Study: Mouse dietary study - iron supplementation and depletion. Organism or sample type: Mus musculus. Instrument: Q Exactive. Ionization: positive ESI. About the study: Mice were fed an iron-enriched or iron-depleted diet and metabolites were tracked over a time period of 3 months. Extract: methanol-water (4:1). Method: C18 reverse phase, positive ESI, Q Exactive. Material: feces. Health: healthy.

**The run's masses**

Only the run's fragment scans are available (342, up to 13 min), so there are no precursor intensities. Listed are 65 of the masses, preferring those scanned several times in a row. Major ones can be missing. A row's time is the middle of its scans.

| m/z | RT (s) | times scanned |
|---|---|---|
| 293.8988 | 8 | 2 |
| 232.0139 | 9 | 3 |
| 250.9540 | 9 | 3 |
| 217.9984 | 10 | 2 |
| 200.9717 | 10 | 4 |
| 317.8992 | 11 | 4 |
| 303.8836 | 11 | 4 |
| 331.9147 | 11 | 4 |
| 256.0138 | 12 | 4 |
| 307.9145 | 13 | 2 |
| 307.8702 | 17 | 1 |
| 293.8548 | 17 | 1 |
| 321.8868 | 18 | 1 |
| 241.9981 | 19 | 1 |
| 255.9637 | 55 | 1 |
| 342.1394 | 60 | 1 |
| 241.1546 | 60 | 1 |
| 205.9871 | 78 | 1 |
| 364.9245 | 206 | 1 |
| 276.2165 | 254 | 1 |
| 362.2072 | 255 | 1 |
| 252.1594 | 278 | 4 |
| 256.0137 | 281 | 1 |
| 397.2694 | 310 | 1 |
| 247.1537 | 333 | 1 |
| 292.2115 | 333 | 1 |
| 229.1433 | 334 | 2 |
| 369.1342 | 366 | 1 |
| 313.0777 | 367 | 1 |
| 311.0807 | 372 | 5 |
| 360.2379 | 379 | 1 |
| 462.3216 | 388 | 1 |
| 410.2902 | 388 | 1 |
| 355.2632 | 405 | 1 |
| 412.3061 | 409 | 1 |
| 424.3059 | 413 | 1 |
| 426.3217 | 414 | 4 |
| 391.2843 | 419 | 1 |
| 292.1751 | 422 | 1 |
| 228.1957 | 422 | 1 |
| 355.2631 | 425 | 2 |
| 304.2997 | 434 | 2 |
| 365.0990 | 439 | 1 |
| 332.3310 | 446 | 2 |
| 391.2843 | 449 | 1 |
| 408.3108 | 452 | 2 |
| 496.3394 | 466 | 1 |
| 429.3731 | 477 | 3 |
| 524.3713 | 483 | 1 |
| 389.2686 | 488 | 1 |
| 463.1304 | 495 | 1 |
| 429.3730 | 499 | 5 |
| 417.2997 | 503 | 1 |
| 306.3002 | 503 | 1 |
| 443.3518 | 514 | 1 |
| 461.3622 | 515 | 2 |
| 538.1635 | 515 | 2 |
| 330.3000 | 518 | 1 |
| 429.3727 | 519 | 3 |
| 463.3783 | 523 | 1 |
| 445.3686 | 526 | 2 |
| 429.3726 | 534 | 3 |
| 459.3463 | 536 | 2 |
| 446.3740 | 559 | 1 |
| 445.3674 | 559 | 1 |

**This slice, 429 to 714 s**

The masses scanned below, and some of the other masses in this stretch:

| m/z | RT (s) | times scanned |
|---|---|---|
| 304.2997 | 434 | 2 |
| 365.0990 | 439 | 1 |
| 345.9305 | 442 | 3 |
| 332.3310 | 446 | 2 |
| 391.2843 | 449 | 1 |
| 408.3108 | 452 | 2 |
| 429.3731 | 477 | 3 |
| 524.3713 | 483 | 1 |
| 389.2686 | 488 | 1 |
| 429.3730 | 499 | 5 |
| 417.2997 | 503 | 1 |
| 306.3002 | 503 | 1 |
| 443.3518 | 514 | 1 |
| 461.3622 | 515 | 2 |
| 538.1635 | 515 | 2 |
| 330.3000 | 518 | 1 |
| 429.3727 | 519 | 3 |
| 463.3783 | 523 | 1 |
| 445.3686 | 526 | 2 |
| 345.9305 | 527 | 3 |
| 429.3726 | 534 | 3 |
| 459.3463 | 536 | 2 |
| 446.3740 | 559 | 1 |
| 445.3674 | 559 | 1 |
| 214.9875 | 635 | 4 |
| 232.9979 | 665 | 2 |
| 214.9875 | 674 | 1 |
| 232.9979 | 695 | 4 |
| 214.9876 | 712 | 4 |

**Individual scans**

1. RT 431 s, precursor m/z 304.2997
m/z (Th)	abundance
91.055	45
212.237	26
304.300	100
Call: [M]+ of C21H38N: Benzododecinium, CCCCCCCCCCCC[N+](C)(C)Cc1ccccc1, or an isomer much like it. Estimated probability 0.97.
Peak formulas, by exact mass: m/z 91.055 C7H7+; m/z 212.237 C14H30N+ (loss of C7H8); m/z 304.300 C21H38N+ precursor

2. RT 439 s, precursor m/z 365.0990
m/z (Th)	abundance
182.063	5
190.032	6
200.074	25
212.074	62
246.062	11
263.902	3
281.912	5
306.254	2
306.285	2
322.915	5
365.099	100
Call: Tentative composition C17H21N2O3S2+. Estimated probability 0.80.
Peak formulas, by exact mass: m/z 182.063 C9H12NOS+ (loss of C8H9NO2S); m/z 190.032 C10H8NOS+ (loss of C7H13NO2S); m/z 200.074 C9H14NO2S+ (loss of C8H7NOS); m/z 212.074 C10H14NO2S+ (loss of C7H7NOS); m/z 246.062 C10H16NO2S2+ (loss of C7H5NO); m/z 365.099 C17H21N2O3S2+ precursor

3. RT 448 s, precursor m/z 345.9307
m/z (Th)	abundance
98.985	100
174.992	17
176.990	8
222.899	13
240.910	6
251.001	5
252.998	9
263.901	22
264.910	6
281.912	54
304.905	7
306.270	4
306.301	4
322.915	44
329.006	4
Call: Likely inorganic or metal-containing ion. Estimated probability 0.80.

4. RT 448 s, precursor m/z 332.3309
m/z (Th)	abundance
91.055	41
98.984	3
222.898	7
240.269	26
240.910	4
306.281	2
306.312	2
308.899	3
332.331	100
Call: [M]+ of C23H42N; a weak lead is Benzyl-dimethyl-tetradecylammonium, CCCCCCCCCCCCCC[N+](C)(C)Cc1ccccc1 or something close to it. Estimated probability 0.58. Class: Benzene and substituted derivatives. A better scan would help confirm this.
Peak formulas, by exact mass: m/z 91.055 C7H7+; m/z 240.269 C16H34N+ (loss of C7H8); m/z 332.331 C23H42N+ precursor

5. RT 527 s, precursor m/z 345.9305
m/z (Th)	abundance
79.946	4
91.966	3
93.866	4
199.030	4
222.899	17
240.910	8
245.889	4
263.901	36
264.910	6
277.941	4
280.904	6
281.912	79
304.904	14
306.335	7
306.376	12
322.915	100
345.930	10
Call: Likely inorganic or metal-containing ion. Estimated probability 0.80.

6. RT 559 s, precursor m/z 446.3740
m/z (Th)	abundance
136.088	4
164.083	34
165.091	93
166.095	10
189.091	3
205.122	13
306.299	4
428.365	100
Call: Tentative composition C29H49O3+. The selected precursor is its M+1 isotope peak. Estimated probability 0.72.

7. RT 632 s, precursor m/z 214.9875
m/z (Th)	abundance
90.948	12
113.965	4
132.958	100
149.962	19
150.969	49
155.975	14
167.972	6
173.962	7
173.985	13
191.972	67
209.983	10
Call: Likely inorganic or metal-containing ion. Estimated probability 0.80.

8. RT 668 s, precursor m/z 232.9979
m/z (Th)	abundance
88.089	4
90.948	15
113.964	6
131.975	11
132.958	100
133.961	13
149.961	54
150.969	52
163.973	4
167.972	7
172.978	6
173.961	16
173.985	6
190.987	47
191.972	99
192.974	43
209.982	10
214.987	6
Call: Likely inorganic or metal-containing ion. Estimated probability 0.80.

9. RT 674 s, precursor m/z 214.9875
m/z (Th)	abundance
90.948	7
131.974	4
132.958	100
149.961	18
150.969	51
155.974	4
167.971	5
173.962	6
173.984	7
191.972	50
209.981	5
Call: Likely inorganic or metal-containing ion. Estimated probability 0.80.

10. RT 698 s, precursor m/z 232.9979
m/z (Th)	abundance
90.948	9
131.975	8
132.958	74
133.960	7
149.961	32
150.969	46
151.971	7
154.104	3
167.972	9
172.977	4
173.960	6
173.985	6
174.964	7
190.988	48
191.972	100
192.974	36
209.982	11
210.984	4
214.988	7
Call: Likely inorganic or metal-containing ion. Estimated probability 0.80.

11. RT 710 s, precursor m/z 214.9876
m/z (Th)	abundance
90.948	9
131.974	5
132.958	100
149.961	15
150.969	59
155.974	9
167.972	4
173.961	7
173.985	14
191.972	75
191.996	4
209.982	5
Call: Likely inorganic or metal-containing ion. Estimated probability 0.80.

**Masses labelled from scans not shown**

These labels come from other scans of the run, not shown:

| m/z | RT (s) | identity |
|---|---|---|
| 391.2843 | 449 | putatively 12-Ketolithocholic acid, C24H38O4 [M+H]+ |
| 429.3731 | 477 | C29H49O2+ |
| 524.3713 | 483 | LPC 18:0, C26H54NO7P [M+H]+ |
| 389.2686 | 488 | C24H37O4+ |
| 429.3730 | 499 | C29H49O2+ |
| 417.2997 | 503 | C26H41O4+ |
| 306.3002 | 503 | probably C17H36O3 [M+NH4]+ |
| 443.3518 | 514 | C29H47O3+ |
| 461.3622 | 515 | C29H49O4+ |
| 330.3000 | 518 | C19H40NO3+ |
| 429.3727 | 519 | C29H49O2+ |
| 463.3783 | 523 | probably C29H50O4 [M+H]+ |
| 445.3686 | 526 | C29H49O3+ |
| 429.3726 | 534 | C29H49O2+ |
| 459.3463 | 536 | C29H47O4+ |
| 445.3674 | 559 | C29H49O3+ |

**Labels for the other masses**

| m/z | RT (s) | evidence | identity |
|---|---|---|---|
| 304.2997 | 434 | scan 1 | Benzododecinium or an isomer, C21H38N [M]+, usually a lab contaminant |
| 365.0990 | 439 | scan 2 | tentatively C17H21N2O3S2+ |
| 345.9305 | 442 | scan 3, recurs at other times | probably an inorganic or metal-containing ion (perhaps background, or a peak's tail) |
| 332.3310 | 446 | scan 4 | tentatively Benzyl-dimethyl-tetradecylammonium or an isomer, C23H42N [M]+, usually a lab contaminant |
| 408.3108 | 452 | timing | probably [M+NH4]+ of the molecule that gives 391.2843 (putatively 12-Ketolithocholic acid) |
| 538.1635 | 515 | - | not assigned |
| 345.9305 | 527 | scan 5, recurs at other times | probably an inorganic or metal-containing ion (perhaps background, or a peak's tail) |
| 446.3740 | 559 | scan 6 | perhaps an isotope peak of C29H49O3+ |
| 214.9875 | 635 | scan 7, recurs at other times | probably an inorganic or metal-containing ion (perhaps background, or a peak's tail) |
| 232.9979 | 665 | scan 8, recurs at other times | probably an inorganic or metal-containing ion (perhaps background, or a peak's tail) |
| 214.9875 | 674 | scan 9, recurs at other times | probably an inorganic or metal-containing ion (perhaps background, or a peak's tail) |
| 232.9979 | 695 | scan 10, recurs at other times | probably an inorganic or metal-containing ion (perhaps background, or a peak's tail) |
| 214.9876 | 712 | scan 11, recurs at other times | probably an inorganic or metal-containing ion (perhaps background, or a peak's tail) |

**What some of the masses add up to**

- At 449 s, 2 masses probably come from one molecule, putatively 12-Ketolithocholic acid (C24H38O4): 391.2843 [M+H]+ and 408.3108 [M+NH4]+.